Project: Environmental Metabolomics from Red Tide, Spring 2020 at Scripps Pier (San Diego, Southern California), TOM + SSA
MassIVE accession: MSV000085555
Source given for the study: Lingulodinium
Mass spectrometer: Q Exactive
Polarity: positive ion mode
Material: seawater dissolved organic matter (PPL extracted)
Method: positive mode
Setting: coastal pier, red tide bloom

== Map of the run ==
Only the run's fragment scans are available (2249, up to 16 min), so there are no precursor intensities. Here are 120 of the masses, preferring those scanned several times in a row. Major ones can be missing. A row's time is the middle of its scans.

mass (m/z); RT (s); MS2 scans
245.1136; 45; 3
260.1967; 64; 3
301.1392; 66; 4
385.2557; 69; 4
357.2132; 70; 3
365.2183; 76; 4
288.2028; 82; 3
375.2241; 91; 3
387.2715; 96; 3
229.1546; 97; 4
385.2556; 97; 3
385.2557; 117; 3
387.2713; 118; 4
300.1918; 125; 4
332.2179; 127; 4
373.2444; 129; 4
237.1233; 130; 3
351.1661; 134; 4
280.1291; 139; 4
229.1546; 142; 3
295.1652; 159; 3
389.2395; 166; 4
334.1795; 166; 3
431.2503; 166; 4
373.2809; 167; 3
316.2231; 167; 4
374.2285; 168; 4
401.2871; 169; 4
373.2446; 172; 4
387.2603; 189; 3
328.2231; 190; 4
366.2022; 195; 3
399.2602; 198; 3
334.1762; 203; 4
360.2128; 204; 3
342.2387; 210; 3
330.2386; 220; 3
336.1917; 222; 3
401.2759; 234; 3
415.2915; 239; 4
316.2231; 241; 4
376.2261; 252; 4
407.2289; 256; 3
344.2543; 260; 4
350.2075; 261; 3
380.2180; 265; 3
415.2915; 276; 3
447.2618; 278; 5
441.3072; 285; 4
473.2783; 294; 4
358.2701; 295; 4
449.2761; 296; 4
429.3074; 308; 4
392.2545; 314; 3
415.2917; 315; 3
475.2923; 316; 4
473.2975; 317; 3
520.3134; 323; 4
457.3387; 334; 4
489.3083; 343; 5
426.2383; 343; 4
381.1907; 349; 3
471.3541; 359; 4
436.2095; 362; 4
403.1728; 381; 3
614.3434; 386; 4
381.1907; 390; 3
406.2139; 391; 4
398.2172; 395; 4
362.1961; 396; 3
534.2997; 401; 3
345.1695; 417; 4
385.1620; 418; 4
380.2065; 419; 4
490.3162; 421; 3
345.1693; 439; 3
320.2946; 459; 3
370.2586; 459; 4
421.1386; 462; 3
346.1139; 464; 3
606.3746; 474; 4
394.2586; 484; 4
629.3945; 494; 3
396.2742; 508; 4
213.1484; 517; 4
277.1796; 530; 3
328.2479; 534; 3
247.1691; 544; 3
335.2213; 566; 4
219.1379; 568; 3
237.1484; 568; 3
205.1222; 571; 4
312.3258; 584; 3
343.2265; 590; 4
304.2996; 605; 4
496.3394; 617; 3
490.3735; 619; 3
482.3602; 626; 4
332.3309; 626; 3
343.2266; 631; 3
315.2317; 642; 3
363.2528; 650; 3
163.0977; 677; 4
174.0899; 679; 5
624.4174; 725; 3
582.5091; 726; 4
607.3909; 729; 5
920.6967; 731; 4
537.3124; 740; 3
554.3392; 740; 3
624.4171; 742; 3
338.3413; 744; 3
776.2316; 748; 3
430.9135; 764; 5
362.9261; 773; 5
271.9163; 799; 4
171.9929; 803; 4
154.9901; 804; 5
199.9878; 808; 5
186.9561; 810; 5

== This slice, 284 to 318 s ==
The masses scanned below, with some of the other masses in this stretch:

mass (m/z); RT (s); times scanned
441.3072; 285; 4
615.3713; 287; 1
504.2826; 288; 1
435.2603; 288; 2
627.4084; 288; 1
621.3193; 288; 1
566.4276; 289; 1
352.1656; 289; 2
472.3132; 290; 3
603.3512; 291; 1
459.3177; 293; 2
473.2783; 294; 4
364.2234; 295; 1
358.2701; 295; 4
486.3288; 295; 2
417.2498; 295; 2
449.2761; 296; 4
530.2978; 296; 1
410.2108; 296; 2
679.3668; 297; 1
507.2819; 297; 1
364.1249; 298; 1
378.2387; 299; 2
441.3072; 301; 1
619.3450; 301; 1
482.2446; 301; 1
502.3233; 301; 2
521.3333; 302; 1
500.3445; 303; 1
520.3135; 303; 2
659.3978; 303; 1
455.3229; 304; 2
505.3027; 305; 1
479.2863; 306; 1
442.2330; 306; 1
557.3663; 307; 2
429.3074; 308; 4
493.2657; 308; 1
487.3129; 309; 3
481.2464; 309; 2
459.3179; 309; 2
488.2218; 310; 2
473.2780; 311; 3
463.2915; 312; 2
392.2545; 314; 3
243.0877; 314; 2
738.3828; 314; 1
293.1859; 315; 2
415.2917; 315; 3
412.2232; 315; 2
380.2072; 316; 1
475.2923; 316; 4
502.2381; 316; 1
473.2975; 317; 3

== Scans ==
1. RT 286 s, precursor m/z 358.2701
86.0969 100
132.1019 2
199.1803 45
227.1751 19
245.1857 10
Ion C18H36N3O4+, likely [M+H]+ of C18H35N3O4; structure open.
Possible structures for C18H35N3O4 [M+H]+ (probability):
Leu-leu-leu, CC(C)CC(N)C(=O)NC(CC(C)C)C(=O)NC(CC(C)C)C(=O)O, p=0.15
Ile-Ile-Ile, CCC(C)C(N)C(=O)NC(C(=O)NC(C(=O)O)C(C)CC)C(C)CC, p=0.04
not listed, p=0.81
Peak formulas, by exact mass:
m/z 86.0969 C5H12N+
m/z 199.1803 C11H23N2O+ (loss of C7H13NO3)
m/z 227.1751 C12H23N2O2+ (loss of C6H13NO2)
m/z 245.1857 C12H25N2O3+ (loss of C6H11NO)

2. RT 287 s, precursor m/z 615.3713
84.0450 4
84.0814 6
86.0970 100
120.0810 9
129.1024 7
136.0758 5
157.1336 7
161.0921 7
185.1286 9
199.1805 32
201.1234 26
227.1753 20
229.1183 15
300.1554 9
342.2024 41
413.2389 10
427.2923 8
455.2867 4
By mass alone: 161.0921 C6H13N2O3+, 157.1336 C8H17N2O+, 86.0970 C5H12N+, 84.0814 C5H10N+. Formula candidates: C28H51N6O9+, score 0.13. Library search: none.

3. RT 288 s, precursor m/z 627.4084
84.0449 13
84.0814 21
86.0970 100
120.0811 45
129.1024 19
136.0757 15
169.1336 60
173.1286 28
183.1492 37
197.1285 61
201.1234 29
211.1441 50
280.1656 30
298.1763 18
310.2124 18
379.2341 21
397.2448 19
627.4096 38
By mass alone: 173.1286 C8H17N2O2+, 169.1336 C9H17N2O+, 136.0757 C8H10NO+, 86.0970 C5H12N+, 84.0814 C5H10N+, 84.0449 C4H6NO+. No confident formula. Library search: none.

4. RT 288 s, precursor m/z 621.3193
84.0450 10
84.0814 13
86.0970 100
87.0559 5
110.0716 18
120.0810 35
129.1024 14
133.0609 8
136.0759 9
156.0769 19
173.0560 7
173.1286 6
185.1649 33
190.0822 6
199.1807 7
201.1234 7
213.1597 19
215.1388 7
By mass alone: 173.1286 C8H17N2O2+, 173.0560 C6H9N2O4+, 156.0769 C6H10N3O2+, 136.0759 C8H10NO+, 110.0716 C5H8N3+, 87.0559 C3H7N2O+, 86.0970 C5H12N+, 84.0814 C5H10N+, 84.0450 C4H6NO+. No confident formula. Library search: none.

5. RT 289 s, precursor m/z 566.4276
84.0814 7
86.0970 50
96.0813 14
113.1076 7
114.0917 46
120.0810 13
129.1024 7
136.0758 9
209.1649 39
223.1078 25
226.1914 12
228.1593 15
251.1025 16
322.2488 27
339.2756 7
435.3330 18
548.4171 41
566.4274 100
Tentatively O=C1CCCCCNC(=O)CCCCCNC(=O)CCCCCNC(=O)CCCCCNC(=O)CCCCCN1 (C30H55N5O5, [M+H]+). This scan alone may not settle the call.
Possible structures for C30H55N5O5 [M+H]+ (probability):
O=C1CCCCCNC(=O)CCCCCNC(=O)CCCCCNC(=O)CCCCCNC(=O)CCCCCN1, p=0.53
not listed, p=0.47
Peak formulas, by exact mass:
m/z 84.0814 C5H10N+
m/z 86.0970 C5H12N+
m/z 96.0813 C6H10N+
m/z 113.1076 C6H13N2+
m/z 114.0917 C6H12NO+
m/z 136.0758 C8H10NO+
m/z 209.1649 C12H21N2O+
m/z 223.1078 C11H15N2O3+
m/z 226.1914 C12H24N3O+
m/z 228.1593 C12H22NO3+
m/z 251.1025 C12H15N2O4+
m/z 322.2488 C18H32N3O2+
m/z 339.2756 C18H35N4O2+
m/z 435.3330 C24H43N4O3+ (loss of C6H13NO2)
m/z 548.4171 C30H54N5O4+ (loss of H2O)
m/z 566.4274 C30H56N5O5+ (precursor)

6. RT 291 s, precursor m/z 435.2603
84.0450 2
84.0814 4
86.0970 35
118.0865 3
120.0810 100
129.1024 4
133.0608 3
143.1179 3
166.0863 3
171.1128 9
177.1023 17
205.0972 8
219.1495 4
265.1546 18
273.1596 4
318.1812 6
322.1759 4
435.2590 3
Tentative composition C22H35N4O5+. This ion alone may not settle the call.
Peak formulas, by exact mass:
m/z 84.0814 C5H10N+
m/z 86.0970 C5H12N+
m/z 171.1128 C8H15N2O2+
m/z 177.1023 C10H13N2O+
m/z 205.0972 C11H13N2O2+
m/z 265.1546 C14H21N2O3+ (loss of C8H14N2O2)
m/z 273.1596 C16H21N2O2+ (loss of C6H14N2O3)
m/z 318.1812 C17H24N3O3+ (loss of C5H11NO2)
m/z 435.2590 C22H35N4O5+ (precursor)

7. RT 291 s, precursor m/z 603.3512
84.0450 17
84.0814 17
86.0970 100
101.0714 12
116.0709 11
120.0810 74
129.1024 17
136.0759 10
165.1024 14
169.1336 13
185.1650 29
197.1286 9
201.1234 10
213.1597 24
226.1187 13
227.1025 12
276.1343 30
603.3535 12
By mass alone: 169.1336 C9H17N2O+, 165.1024 C9H13N2O+, 136.0759 C8H10NO+, 116.0709 C5H10NO2+, 101.0714 C4H9N2O+, 86.0970 C5H12N+, 84.0814 C5H10N+, 84.0450 C4H6NO+. No confident formula. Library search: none.

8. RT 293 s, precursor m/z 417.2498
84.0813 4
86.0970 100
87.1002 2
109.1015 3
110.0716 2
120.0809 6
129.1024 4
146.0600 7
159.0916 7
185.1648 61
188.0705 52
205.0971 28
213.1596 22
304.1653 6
[M+H]+ of C22H32N4O4; a weak lead is CCC(C)C(N)C(=O)NC(C(=O)NC(Cc1c[nH]c2ccccc12)C(=O)O)C(C)C or something close to it.
Possible structures for C22H32N4O4 [M+H]+ (probability):
CCC(C)C(N)C(=O)NC(C(=O)NC(Cc1c[nH]c2ccccc12)C(=O)O)C(C)C, p=0.15
CCC(C)C(NC(=O)C(N)C(C)C)C(=O)NC(Cc1c[nH]c2ccccc12)C(=O)O, p=0.08
CC(C)CC(N)C(=O)NC(C(=O)NC(Cc1c[nH]c2ccccc12)C(=O)O)C(C)C, p=0.08
not listed, p=0.69
Peak formulas, by exact mass:
m/z 86.0970 C5H12N+
m/z 146.0600 C9H8NO+
m/z 159.0916 C10H11N2+
m/z 185.1648 C10H21N2O+
m/z 188.0705 C11H10NO2+
m/z 205.0971 C11H13N2O2+
m/z 213.1596 C11H21N2O2+
m/z 304.1653 C16H22N3O3+ (loss of C6H11NO)

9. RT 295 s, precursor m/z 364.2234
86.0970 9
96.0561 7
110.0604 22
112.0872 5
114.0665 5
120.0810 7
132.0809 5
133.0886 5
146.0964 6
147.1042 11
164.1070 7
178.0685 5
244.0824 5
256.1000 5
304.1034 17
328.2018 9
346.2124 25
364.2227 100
Ion C19H30N3O4+, likely [M+H]+ of C19H29N3O4; structure open. This scan alone may not settle the call.
Peak formulas, by exact mass:
m/z 86.0970 C5H12N+
m/z 96.0561 C4H6N3+
m/z 110.0604 C6H8NO+
m/z 112.0872 C5H10N3+
m/z 114.0665 C4H8N3O+
m/z 132.0809 C9H10N+
m/z 146.0964 C10H12N+
m/z 147.1042 C10H13N+•
m/z 164.1070 C10H14NO+
m/z 328.2018 C19H26N3O2+ (loss of 2 H2O)
m/z 346.2124 C19H28N3O3+ (loss of H2O)
m/z 364.2227 C19H30N3O4+ (precursor)

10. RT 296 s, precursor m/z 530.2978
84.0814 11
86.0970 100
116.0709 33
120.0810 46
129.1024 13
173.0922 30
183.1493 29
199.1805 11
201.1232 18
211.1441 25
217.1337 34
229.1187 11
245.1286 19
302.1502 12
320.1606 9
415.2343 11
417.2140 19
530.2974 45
Tentative composition C27H40N5O6+. This spectrum alone may not be enough to confirm it.
Peak formulas, by exact mass:
m/z 84.0814 C5H10N+
m/z 86.0970 C5H12N+
m/z 116.0709 C5H10NO2+
m/z 173.0922 C7H13N2O3+
m/z 183.1493 C10H19N2O+
m/z 199.1805 C11H23N2O+
m/z 201.1232 C9H17N2O3+
m/z 211.1441 C11H19N2O2+
m/z 217.1337 C13H17N2O+
m/z 229.1187 C10H17N2O4+
m/z 245.1286 C14H17N2O2+
m/z 302.1502 C16H20N3O3+
m/z 320.1606 C16H22N3O4+
m/z 415.2343 C22H31N4O4+ (loss of C5H9NO2)
m/z 417.2140 C21H29N4O5+ (loss of C6H11NO)
m/z 530.2974 C27H40N5O6+ (precursor)

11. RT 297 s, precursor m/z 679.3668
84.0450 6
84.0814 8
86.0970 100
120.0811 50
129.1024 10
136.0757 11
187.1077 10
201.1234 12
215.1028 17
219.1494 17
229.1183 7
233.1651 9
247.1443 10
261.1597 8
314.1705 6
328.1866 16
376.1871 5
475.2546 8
By mass alone: 136.0757 C8H10NO+, 86.0970 C5H12N+, 84.0814 C5H10N+, 84.0450 C4H6NO+. No confident formula. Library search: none.

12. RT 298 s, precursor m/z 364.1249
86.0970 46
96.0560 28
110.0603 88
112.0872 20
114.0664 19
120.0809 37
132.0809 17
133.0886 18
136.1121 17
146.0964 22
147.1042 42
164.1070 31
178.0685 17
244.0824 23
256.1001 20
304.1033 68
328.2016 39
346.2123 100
By mass alone: 164.1070 C10H14NO+, 146.0964 C10H12N+, 136.1121 C9H14N+, 132.0809 C9H10N+, 114.0664 C4H8N3O+, 112.0872 C5H10N3+, 110.0603 C6H8NO+, 96.0560 C4H6N3+, 86.0970 C5H12N+. No confident formula. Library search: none.

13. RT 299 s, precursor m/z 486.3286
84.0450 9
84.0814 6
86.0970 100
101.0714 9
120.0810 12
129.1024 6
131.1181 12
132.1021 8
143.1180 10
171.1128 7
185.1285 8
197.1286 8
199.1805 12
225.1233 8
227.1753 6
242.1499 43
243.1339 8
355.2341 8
Ion C23H44N5O6+, likely [M+H]+ of C23H43N5O6; structure open.
Peak formulas, by exact mass:
m/z 84.0450 C4H6NO+
m/z 84.0814 C5H10N+
m/z 86.0970 C5H12N+
m/z 101.0714 C4H9N2O+
m/z 131.1181 C6H15N2O+
m/z 132.1021 C6H14NO2+
m/z 143.1180 C7H15N2O+
m/z 171.1128 C8H15N2O2+
m/z 185.1285 C9H17N2O2+
m/z 197.1286 C10H17N2O2+
m/z 199.1805 C11H23N2O+
m/z 225.1233 C11H17N2O3+
m/z 227.1753 C12H23N2O2+
m/z 242.1499 C11H20N3O3+
m/z 243.1339 C11H19N2O4+
m/z 355.2341 C17H31N4O4+ (loss of C6H13NO2)

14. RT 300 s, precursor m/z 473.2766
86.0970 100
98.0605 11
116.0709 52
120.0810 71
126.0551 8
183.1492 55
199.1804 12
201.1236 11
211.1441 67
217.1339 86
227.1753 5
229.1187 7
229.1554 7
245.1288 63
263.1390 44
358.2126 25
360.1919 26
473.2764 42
By mass alone: 126.0551 C6H8NO2+, 116.0709 C5H10NO2+, 98.0605 C5H8NO+, 86.0970 C5H12N+. No confident formula. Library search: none.

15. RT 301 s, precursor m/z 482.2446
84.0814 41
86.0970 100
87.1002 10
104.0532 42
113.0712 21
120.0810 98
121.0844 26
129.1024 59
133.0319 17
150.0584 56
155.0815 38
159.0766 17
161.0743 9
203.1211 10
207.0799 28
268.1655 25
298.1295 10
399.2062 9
By mass alone: 159.0766 C6H11N2O3+, 155.0815 C7H11N2O2+, 113.0712 C5H9N2O+, 86.0970 C5H12N+, 84.0814 C5H10N+. No confident formula. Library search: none.

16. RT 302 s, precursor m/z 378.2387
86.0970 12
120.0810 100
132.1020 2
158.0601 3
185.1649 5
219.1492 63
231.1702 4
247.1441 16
[M+H]+ of C20H31N3O4; a weak lead is Phe-Leu-Val, CC(C)CC(NC(=O)C(N)Cc1ccccc1)C(=O)NC(C(=O)O)C(C)C or something close to it.
Peak formulas, by exact mass:
m/z 86.0970 C5H12N+
m/z 185.1649 C10H21N2O+ (loss of C10H11NO3)
m/z 219.1492 C13H19N2O+ (loss of C7H13NO3)
m/z 247.1441 C14H19N2O2+ (loss of C6H13NO2)

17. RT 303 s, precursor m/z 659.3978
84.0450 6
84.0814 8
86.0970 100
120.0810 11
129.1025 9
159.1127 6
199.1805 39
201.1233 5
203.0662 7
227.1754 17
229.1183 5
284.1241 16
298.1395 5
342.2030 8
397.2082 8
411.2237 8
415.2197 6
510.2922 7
By mass alone: 159.1127 C7H15N2O2+, 86.0970 C5H12N+, 84.0814 C5H10N+, 84.0450 C4H6NO+. No confident formula. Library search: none.

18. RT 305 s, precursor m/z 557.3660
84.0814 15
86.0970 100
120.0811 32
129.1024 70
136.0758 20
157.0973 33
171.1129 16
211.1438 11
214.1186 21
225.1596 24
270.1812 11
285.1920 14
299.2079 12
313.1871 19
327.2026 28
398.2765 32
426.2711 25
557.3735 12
By mass alone: 171.1129 C8H15N2O2+, 157.0973 C7H13N2O2+, 136.0758 C8H10NO+, 86.0970 C5H12N+, 84.0814 C5H10N+. No confident formula. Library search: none.

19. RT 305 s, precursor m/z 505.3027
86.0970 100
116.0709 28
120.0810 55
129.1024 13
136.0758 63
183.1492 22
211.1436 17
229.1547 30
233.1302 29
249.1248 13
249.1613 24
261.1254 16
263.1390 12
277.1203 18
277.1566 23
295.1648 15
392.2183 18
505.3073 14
By mass alone: 136.0758 C8H10NO+, 116.0709 C5H10NO2+, 86.0970 C5H12N+. No confident formula. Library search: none.

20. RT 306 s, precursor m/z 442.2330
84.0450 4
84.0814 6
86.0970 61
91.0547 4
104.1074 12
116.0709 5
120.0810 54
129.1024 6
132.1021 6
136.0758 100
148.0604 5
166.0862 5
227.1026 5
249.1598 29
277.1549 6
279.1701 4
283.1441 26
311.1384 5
Ion C24H32N3O5+, likely [M+H]+ of C24H31N3O5; structure open.
Possible structures for C24H31N3O5 [M+H]+ (probability):
Tyr-Leu-Phe, CC(C)CC(NC(=O)C(N)Cc1ccc(O)cc1)C(=O)NC(Cc1ccccc1)C(=O)O, p=0.06
Tyr-Phe-Leu, CC(C)CC(NC(=O)C(Cc1ccccc1)NC(=O)C(N)Cc1ccc(O)cc1)C(=O)O, p=0.05
Tyr-Phe-Ile, CCC(C)C(NC(=O)C(Cc1ccccc1)NC(=O)C(N)Cc1ccc(O)cc1)C(=O)O, p=0.04
not listed, p=0.85
Peak formulas, by exact mass:
m/z 84.0450 C4H6NO+
m/z 84.0814 C5H10N+
m/z 86.0970 C5H12N+
m/z 104.1074 C5H14NO+
m/z 116.0709 C5H10NO2+
m/z 132.1021 C6H14NO2+
m/z 136.0758 C8H10NO+
m/z 148.0604 C5H10NO4+
m/z 166.0862 C9H12NO2+
m/z 227.1026 C10H15N2O4+
m/z 249.1598 C14H21N2O2+ (loss of C10H11NO3)
m/z 277.1549 C15H21N2O3+ (loss of C9H11NO2)
m/z 283.1441 C17H19N2O2+ (loss of C7H13NO3)

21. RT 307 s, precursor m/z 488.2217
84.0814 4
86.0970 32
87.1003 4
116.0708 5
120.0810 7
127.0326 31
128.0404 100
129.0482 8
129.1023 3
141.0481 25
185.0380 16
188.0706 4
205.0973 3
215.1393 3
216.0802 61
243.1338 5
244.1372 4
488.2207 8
By mass alone: 116.0708 C5H10NO2+, 86.0970 C5H12N+. No confident formula. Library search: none.

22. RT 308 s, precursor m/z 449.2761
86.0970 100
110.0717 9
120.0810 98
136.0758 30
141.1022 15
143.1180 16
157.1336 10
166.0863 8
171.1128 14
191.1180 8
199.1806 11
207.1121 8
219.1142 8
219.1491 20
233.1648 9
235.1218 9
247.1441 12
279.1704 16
Ion C23H37N4O5+, likely [M+H]+ of C23H36N4O5; structure open. Class: Polypeptides. This scan alone may not settle the call.
Peak formulas, by exact mass:
m/z 86.0970 C5H12N+
m/z 110.0717 C5H8N3+
m/z 136.0758 C8H10NO+
m/z 141.1022 C7H13N2O+
m/z 143.1180 C7H15N2O+
m/z 157.1336 C8H17N2O+
m/z 166.0863 C9H12NO2+
m/z 171.1128 C8H15N2O2+
m/z 191.1180 C11H15N2O+
m/z 199.1806 C11H23N2O+
m/z 219.1142 C12H15N2O2+
m/z 219.1491 C13H19N2O+
m/z 233.1648 C14H21N2O+
m/z 247.1441 C14H19N2O2+
m/z 279.1704 C15H23N2O3+ (loss of C8H14N2O2)

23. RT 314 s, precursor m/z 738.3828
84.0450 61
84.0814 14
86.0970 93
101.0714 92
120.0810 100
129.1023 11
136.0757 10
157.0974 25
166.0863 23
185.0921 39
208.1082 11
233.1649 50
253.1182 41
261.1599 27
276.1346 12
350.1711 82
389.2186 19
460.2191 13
By mass alone: 157.0974 C7H13N2O2+, 136.0757 C8H10NO+, 101.0714 C4H9N2O+, 86.0970 C5H12N+, 84.0814 C5H10N+, 84.0450 C4H6NO+. No confident formula. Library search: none.

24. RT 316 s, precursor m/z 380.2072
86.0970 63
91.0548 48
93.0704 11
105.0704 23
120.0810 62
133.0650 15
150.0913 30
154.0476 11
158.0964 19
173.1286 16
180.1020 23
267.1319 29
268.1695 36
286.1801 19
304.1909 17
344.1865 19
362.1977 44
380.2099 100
Mass differences fit H2O to 362.1977, 2 H2O to 344.1865. Formula candidates: C20H30NO6+, score 0.85. The first would be C20H29NO6 as [M+H]+. Assuming C20H30NO6+: fragment formulas: 362.1977 C20H28NO5+, 344.1865 C20H26NO4+, 304.1909 C18H26NO3+, 286.1801 C18H24NO2+, 268.1695 C18H22NO+, 180.1020 C10H14NO2+, 158.0964 C11H12N+, 150.0913 C9H12NO+, 133.0650 C9H9O+, 105.0704 C8H9+, 93.0704 C7H9+, 91.0548 C7H7+, 86.0970 C5H12N+. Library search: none.

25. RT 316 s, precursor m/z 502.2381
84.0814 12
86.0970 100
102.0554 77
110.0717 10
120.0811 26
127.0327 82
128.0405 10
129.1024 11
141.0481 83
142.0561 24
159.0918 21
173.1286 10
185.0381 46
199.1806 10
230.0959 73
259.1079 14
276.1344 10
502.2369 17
By mass alone: 173.1286 C8H17N2O2+, 159.0918 C10H11N2+, 110.0717 C5H8N3+, 102.0554 C4H8NO2+, 86.0970 C5H12N+, 84.0814 C5H10N+. No confident formula. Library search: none.

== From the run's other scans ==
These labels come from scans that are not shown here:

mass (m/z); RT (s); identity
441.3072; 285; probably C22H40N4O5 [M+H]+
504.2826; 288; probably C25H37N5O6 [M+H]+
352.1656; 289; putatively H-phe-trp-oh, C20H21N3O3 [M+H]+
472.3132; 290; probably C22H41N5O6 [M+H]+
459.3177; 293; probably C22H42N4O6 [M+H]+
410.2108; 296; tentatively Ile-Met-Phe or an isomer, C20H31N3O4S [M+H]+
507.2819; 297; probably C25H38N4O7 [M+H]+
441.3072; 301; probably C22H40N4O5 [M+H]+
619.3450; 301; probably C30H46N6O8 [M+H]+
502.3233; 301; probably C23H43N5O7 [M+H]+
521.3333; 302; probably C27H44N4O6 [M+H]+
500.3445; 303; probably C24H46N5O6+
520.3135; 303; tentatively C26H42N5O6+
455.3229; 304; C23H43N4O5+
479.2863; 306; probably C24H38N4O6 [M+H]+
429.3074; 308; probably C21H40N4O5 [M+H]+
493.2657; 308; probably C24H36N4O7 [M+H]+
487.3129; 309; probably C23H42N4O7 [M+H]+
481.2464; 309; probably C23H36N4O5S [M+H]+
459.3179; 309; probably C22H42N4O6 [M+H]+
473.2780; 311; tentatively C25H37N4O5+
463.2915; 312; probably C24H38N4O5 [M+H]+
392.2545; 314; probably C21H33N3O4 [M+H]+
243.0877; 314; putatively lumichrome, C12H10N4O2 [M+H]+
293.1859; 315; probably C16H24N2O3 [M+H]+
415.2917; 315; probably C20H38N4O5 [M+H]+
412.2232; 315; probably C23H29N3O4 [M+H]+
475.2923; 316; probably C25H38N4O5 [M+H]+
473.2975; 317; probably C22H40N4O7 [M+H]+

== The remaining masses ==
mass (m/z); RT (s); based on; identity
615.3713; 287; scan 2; no label
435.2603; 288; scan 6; tentatively C22H35N4O5+
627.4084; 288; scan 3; no label
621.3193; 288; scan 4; no label
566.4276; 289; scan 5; tentatively O=C1CCCCCNC(=O)CCCCCNC(=O)CCCCCNC(=O)CCCCCNC(=O)CCCCCN1, C30H55N5O5 [M+H]+, usually a lab contaminant
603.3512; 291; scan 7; no label
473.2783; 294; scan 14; no label
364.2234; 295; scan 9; probably C19H29N3O4 [M+H]+
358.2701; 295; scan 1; probably C18H35N3O4 [M+H]+
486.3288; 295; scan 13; probably C23H43N5O6 [M+H]+
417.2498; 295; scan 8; tentatively CCC(C)C(N)C(=O)NC(C(=O)NC(Cc1c[nH]c2ccccc12)C(=O)O)C(C)C or an isomer, C22H32N4O4 [M+H]+
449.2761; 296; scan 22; probably C23H36N4O5 [M+H]+
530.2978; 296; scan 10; tentatively C27H40N5O6+
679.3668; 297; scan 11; no label
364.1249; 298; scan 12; no label
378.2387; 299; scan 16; tentatively Phe-Leu-Val or an isomer, C20H31N3O4 [M+H]+
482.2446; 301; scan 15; no label
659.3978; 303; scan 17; no label
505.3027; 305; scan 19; no label
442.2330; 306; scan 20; probably C24H31N3O5 [M+H]+
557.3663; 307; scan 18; no label
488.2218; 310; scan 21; no label
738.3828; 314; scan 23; no label
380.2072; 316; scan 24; no label
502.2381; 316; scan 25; no label